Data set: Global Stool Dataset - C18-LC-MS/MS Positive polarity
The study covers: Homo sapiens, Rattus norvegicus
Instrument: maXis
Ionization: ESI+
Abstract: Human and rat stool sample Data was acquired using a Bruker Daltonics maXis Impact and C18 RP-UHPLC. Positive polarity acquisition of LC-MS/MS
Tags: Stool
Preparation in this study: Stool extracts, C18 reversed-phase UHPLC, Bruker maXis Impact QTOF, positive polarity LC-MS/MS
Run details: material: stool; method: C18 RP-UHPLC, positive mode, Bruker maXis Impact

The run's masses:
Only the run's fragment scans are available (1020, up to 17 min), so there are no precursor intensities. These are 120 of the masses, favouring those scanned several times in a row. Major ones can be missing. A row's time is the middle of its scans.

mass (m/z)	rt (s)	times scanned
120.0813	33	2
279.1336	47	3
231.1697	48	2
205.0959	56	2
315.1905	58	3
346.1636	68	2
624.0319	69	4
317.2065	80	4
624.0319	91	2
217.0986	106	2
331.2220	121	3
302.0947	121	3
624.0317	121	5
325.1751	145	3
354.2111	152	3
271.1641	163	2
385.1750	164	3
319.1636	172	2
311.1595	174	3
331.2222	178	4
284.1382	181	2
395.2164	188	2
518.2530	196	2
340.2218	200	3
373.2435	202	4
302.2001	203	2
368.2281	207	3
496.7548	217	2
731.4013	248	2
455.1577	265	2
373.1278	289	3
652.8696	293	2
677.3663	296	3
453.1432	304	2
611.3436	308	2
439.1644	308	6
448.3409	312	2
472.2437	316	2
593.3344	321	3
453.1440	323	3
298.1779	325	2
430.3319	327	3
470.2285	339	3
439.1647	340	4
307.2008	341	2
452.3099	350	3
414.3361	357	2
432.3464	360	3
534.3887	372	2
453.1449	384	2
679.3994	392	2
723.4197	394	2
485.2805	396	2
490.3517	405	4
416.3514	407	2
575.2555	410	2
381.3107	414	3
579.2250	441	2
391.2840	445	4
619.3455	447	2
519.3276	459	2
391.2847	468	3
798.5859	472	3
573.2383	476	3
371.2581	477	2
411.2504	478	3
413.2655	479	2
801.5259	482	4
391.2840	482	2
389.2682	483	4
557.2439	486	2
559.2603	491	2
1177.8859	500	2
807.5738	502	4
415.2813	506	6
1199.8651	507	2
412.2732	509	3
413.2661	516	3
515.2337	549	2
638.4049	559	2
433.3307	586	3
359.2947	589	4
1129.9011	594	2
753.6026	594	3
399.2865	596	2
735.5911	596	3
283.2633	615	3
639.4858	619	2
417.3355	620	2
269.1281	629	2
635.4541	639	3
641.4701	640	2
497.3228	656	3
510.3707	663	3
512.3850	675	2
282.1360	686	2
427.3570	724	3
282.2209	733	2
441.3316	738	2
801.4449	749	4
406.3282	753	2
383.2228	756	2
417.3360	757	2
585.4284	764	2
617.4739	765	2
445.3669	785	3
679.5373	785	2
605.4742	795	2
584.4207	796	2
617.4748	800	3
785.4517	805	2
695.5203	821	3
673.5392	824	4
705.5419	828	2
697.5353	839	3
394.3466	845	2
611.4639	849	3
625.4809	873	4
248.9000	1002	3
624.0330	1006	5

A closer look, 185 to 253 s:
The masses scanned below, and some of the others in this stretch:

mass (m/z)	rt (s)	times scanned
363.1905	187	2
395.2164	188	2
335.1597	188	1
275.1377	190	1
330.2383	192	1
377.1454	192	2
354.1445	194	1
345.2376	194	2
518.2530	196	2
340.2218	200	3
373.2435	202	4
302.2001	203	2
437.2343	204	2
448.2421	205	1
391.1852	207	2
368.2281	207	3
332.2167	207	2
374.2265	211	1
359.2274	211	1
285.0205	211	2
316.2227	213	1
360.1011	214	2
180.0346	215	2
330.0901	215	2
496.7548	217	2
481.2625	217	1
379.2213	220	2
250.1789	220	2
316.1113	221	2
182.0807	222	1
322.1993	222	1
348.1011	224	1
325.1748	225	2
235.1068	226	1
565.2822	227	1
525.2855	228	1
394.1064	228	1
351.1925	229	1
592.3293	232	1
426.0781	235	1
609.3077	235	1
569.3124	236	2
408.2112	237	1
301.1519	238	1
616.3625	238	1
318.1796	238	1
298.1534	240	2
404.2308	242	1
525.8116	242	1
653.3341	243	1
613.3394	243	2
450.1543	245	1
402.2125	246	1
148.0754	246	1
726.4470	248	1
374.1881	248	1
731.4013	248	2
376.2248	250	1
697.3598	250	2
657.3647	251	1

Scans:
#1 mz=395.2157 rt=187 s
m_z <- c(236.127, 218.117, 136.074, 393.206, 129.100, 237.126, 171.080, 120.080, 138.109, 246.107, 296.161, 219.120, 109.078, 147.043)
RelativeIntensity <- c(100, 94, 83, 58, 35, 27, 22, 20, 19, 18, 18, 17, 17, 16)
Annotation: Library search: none. No confident formula. Fragments with one fitting formula: 120.080 C8H10N+. Often a marker: 120.080 (phenylalanine immonium); isomers are possible.

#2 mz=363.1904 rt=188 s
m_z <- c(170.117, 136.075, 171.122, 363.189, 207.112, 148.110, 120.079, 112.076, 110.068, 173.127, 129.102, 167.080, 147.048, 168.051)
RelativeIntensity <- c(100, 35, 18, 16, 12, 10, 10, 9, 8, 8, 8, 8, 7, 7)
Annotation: Ion formula probably C19H27N2O5+. Estimated probability 0.54.
Peak formulas, by exact mass: m/z 112.076 C6H10NO+; m/z 129.102 C6H13N2O+; m/z 136.075 C8H10NO+; m/z 167.080 C8H11N2O2+; m/z 170.117 C9H16NO2+; m/z 173.127 C8H17N2O2+; m/z 207.112 C11H15N2O2+; m/z 363.189 C19H27N2O5+ (precursor)

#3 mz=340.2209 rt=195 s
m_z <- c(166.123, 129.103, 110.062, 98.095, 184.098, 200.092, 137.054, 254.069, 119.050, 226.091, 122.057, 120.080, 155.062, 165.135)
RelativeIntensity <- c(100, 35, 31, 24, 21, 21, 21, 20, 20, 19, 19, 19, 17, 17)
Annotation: Ion formula probably C17H30N3O4+. This scan alone may not settle the call.

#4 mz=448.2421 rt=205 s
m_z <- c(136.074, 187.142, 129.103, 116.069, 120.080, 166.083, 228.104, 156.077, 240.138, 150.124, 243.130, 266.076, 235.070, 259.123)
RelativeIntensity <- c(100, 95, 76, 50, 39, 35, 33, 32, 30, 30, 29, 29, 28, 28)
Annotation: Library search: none. No confident formula. Fragments with one fitting formula: 150.124 C5H16N3O2+, 120.080 C8H10N+. Often a marker: 120.080 (phenylalanine immonium); isomers are possible.

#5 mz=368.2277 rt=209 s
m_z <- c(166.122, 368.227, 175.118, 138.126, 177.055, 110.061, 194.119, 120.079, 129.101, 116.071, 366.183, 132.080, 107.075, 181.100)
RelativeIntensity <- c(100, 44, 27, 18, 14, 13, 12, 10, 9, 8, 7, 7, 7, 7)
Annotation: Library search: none. Formula candidates: C16H34NO8+ 0.16. Fragments with one fitting formula: 132.080 C9H10N+.

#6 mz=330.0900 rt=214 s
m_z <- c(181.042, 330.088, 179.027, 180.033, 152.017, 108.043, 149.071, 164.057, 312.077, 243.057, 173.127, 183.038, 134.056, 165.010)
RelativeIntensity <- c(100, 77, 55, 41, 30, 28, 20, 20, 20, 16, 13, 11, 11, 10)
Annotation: Likely formula C16H15N3O3S ([M+H]+, ion C16H16N3O3S+). This scan alone may not settle the call. Estimated probability 0.73.
Peak formulas, by exact mass: m/z 108.043 C6H6NO+; m/z 134.056 C3H8N3O3+; m/z 149.071 C8H9N2O+; m/z 164.057 C8H8N2O2+•; m/z 179.027 C8H7N2OS+; m/z 181.042 C8H9N2OS+; m/z 243.057 C13H11N2OS+ (C3H5NO2 lost); m/z 330.088 C16H16N3O3S+ (precursor)

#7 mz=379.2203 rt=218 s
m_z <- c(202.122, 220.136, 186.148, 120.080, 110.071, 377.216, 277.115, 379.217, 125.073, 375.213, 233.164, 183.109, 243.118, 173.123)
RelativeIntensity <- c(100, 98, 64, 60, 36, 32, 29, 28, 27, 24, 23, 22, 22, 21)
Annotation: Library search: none. No confident formula. Fragments with one fitting formula: 120.080 C8H10N+. Often a marker: 120.080 (phenylalanine immonium); isomers are possible.

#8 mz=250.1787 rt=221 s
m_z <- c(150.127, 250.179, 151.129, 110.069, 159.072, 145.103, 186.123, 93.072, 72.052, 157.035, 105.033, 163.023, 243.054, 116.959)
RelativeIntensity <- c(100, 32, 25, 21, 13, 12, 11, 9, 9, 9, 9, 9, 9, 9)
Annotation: Ion formula probably C15H24NO2+. This scan alone may not settle the call. Estimated probability 0.81.
Peak formulas, by exact mass: m/z 105.033 C7H5O+; m/z 150.127 C10H16N+; m/z 250.179 C15H24NO2+ (precursor)

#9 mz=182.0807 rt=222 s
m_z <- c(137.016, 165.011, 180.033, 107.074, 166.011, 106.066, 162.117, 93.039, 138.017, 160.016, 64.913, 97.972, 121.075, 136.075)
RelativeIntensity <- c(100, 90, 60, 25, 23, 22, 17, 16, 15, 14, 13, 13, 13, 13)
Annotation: Ion formula probably C9H12NO3+. Some main peaks are unassigned, so the spectrum may be mixed.

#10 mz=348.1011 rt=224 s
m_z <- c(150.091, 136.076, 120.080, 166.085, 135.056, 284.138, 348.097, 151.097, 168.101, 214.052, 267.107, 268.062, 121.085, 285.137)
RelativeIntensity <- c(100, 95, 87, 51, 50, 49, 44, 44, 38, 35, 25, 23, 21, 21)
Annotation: Likely formula C16H17N3O4S ([M+H]+, ion C16H18N3O4S+). Estimated probability 0.87.
Peak formulas, by exact mass: m/z 120.080 C8H10N+; m/z 135.056 C7H7N2O+; m/z 136.076 C8H10NO+; m/z 150.091 C9H12NO+; m/z 166.085 C9H12NO2+; m/z 168.101 C9H14NO2+; m/z 268.062 C12H14NO4S+ (C4H4N2 lost); m/z 284.138 C16H18N3O2+ (O2S lost); m/z 348.097 C16H18N3O4S+ (precursor)
Ranked candidates for C16H17N3O4S [M+H]+: COc1c(C)cnc(CS(=O)(=O)c2nc3ccc(O)cc3[nH]2)c1C (45%); COc1c(CO)cnc(CS(=O)c2nc3ccc(O)cc3[nH]2)c1C (in silico) (3%); not listed (52%)

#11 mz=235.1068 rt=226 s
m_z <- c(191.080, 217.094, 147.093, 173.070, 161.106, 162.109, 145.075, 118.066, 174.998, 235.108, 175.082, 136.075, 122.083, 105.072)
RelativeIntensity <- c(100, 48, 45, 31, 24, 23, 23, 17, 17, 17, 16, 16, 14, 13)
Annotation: Ion formula C12H15N2O3+; adduct and structure open. This scan alone may not settle the call.

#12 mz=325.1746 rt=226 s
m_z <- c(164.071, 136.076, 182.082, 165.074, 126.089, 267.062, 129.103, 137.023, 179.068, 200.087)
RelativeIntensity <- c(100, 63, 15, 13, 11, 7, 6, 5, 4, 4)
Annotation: Ion formula probably C16H25N2O5+. This spectrum alone may not be enough to confirm it. Estimated probability 0.65.
Peak formulas, by exact mass: m/z 136.076 C8H10NO+; m/z 137.023 C7H5O3+; m/z 164.071 C9H10NO2+

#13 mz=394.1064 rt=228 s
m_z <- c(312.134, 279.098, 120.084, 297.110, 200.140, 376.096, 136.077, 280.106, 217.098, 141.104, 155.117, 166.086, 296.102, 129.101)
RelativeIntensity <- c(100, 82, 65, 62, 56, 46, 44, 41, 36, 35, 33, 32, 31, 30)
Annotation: Ion formula probably C17H20N3O6S+. Estimated probability 0.55.
Peak formulas, by exact mass: m/z 120.084 C5H14NS+; m/z 129.101 C6H13N2O+; m/z 155.117 C8H15N2O+; m/z 166.086 C9H12NO2+; m/z 279.098 C16H13N3O2+•; m/z 280.106 C13H16N2O5+•; m/z 296.102 C16H14N3O3+; m/z 297.110 C16H15N3O3+•; m/z 312.134 C17H18N3O3+ (H2O3S lost); m/z 376.096 C17H18N3O5S+ (H2O lost)
Ranked candidates for C17H19N3O6S [M+H]+: COc1cc2[nH]c(S(=O)(=O)Cc3ncc(CO)c(OC)c3C)nc2cc1O (in silico) (6%); COc1ccc2nc(S(=O)(=O)Cc3ncc(CO)c(OC)c3CO)[nH]c2c1 (in silico) (4%); not listed (90%)

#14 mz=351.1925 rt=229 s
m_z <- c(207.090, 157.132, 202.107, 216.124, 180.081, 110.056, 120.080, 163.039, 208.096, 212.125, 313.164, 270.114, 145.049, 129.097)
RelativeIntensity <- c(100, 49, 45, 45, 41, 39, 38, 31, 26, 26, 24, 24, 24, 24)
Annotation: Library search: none. No confident formula. Fragments with one fitting formula: 145.049 C6H9O4+.

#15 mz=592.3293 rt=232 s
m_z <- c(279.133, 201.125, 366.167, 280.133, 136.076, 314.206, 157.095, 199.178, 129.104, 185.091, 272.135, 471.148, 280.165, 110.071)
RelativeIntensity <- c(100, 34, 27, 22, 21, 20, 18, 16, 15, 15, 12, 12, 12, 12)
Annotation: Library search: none. No confident formula. Fragments with one fitting formula: 136.076 C8H10NO+, 110.071 C5H8N3+. Often a marker: 136.076 (tyrosine immonium); isomers are possible.

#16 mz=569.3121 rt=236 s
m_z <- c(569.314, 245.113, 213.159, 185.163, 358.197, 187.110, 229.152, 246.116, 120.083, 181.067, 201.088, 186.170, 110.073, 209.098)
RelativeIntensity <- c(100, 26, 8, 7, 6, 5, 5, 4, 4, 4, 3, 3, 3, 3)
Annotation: Ion formula probably C24H50NaO13+. This ion alone may not settle the call.

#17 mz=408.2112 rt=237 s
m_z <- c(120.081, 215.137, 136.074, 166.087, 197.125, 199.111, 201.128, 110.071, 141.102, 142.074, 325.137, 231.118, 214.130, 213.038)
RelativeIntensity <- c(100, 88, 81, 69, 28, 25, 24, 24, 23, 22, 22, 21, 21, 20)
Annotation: Ion formula C20H30N3O6+; adduct and structure open. This scan alone may not settle the call.

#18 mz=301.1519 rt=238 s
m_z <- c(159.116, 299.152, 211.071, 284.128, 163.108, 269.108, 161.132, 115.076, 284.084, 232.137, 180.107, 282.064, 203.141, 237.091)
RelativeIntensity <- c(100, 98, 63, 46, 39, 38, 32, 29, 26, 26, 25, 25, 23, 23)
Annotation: Ion formula probably C15H22N2NaO3+.

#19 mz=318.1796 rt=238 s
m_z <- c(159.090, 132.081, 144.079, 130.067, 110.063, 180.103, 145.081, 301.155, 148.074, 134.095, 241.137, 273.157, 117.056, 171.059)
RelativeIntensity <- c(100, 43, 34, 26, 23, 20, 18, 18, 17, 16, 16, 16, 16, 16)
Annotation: Ion formula probably C17H24N3O3+.

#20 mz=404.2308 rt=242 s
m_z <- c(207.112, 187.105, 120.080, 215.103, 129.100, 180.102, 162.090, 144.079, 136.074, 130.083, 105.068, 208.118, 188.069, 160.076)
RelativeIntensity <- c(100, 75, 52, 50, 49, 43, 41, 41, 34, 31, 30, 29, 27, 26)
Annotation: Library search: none. No confident formula. Fragments with one fitting formula: 120.080 C8H10N+. Often a marker: 120.080 (phenylalanine immonium); isomers are possible.

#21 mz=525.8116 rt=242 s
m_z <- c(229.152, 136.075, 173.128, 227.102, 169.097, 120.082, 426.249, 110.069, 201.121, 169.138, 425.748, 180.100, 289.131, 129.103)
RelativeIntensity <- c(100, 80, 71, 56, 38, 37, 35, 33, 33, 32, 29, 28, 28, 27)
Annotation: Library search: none. No confident formula. Fragments with one fitting formula: 173.128 C8H17N2O2+, 169.097 C8H13N2O2+, 136.075 C8H10NO+. Often a marker: 136.075 (tyrosine immonium); isomers are possible.

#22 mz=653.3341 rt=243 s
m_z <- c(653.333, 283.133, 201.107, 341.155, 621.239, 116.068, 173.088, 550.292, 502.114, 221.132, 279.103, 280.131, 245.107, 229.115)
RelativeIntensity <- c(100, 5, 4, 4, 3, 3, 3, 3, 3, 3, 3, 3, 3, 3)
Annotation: Ion formula probably C28H54NaO15+. This ion alone may not settle the call.

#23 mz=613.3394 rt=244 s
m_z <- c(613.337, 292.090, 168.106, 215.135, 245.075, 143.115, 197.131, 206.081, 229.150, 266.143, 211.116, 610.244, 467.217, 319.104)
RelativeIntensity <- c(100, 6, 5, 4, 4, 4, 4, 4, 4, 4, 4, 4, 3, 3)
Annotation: Ion formula probably C26H54NaO14+. This ion alone may not settle the call.

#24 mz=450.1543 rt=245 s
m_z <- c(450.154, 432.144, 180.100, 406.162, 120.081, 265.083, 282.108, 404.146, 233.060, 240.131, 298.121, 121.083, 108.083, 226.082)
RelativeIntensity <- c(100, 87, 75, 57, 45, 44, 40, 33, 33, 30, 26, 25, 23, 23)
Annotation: Ion formula probably C25H24NO7+. Estimated probability 0.55.
Peak formulas, by exact mass: m/z 120.081 C8H10N+; m/z 226.082 C11H14O5+•; m/z 282.108 C14H18O6+•; m/z 298.121 C21H16NO+; m/z 404.146 C24H22NO5+ (CH2O2 lost); m/z 406.162 C24H24NO5+ (CO2 lost); m/z 432.144 C25H22NO6+ (H2O lost); m/z 450.154 C25H24NO7+ (precursor)

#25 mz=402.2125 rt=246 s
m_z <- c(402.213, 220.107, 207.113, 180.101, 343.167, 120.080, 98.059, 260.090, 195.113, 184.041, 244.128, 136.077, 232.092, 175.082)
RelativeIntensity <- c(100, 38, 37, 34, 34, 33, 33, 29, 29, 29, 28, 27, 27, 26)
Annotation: Ion formula probably C20H28N5O4+. Estimated probability 0.53.
Peak formulas, by exact mass: m/z 120.080 C8H10N+; m/z 175.082 C5H11N4O3+; m/z 180.101 C10H14NO2+; m/z 195.113 C10H15N2O2+; m/z 220.107 C11H14N3O2+; m/z 244.128 C10H18N3O4+; m/z 260.090 C14H14NO4+; m/z 402.213 C20H28N5O4+ (precursor)

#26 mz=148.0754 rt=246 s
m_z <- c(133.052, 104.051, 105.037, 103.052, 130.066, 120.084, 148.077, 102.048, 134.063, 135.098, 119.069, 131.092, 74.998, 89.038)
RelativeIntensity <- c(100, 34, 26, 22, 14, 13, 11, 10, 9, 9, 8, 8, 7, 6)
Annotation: Ion formula C9H10NO+; adduct and structure open. This ion alone may not settle the call.

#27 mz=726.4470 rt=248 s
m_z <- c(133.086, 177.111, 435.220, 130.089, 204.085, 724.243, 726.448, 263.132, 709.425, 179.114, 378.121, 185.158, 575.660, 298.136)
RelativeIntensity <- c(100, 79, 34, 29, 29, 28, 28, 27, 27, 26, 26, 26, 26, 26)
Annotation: Ion formula probably C31H68NO17+. This scan alone may not settle the call.

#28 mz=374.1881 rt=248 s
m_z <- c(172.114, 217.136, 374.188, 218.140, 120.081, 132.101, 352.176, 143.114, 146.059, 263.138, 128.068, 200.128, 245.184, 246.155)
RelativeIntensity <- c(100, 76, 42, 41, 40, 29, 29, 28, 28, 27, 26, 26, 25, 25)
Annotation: Ion formula probably C20H25FN3O3+. This scan alone may not settle the call.

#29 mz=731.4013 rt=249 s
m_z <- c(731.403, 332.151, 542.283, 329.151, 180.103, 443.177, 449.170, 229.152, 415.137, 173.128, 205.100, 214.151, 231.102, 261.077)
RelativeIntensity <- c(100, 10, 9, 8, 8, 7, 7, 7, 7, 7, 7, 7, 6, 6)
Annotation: Ion formula probably C31H64NaO17+. This ion alone may not settle the call.

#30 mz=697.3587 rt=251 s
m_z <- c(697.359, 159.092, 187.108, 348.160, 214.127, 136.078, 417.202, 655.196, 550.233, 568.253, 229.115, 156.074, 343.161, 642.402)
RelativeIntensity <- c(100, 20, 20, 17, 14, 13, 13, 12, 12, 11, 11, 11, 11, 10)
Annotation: Ion formula probably C30H58NaO16+. This ion alone may not settle the call.

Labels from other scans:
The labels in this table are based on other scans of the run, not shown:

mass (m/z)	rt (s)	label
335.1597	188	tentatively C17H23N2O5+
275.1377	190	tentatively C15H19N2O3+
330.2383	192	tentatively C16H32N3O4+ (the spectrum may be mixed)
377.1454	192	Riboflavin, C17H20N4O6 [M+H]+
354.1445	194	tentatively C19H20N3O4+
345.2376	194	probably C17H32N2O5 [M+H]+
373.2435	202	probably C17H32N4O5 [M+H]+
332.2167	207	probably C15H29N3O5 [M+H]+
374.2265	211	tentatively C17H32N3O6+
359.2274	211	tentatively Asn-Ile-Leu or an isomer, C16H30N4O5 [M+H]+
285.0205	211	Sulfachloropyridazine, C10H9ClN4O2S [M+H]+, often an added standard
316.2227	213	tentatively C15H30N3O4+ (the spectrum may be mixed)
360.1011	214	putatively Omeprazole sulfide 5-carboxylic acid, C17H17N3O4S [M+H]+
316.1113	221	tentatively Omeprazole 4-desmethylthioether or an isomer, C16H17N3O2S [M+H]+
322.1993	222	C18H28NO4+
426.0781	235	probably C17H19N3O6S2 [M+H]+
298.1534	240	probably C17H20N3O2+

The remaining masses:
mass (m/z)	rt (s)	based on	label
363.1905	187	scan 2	tentatively C19H27N2O5+
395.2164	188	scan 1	unassigned
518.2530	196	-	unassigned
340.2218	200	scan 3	tentatively C17H30N3O4+
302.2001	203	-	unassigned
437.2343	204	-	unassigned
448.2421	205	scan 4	unassigned
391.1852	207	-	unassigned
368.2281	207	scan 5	unassigned
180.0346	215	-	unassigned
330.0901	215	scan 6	probably C16H15N3O3S [M+H]+
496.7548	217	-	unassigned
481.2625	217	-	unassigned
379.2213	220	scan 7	unassigned
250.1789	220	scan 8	tentatively C15H24NO2+
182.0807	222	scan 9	tentatively C9H12NO3+ (the spectrum may be mixed)
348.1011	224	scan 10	probably C16H17N3O4S [M+H]+
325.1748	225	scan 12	tentatively C16H25N2O5+
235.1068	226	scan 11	probably C12H15N2O3+
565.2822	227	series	likely a PEG-type polymer or detergent, in a series 44.026 Da apart in neutral mass
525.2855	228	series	likely a PEG-type polymer or detergent, in a series 44.026 Da apart in neutral mass
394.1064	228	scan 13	tentatively C17H20N3O6S+
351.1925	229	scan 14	unassigned
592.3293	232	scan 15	unassigned
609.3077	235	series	likely a PEG-type polymer or detergent, in a series 44.026 Da apart in neutral mass
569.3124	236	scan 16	tentatively C24H50NaO13+, in a PEG-type series, so probably a contaminant
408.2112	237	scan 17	probably C20H30N3O6+
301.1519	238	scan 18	tentatively C15H22N2NaO3+
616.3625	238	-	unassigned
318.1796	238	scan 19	tentatively C17H24N3O3+
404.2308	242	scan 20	unassigned
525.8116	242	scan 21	unassigned
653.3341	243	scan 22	tentatively C28H54NaO15+, in a PEG-type series, so probably a contaminant
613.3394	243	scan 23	tentatively C26H54NaO14+, in a PEG-type series, so probably a contaminant
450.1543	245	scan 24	tentatively C25H24NO7+
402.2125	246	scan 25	tentatively C20H28N5O4+
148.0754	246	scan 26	probably C9H10NO+
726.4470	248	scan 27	tentatively C31H68NO17+
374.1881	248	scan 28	tentatively C20H25FN3O3+
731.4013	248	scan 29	tentatively C31H64NaO17+
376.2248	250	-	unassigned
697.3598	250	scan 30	tentatively C30H58NaO16+, in a PEG-type series, so probably a contaminant
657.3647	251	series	likely a PEG-type polymer or detergent, in a series 44.026 Da apart in neutral mass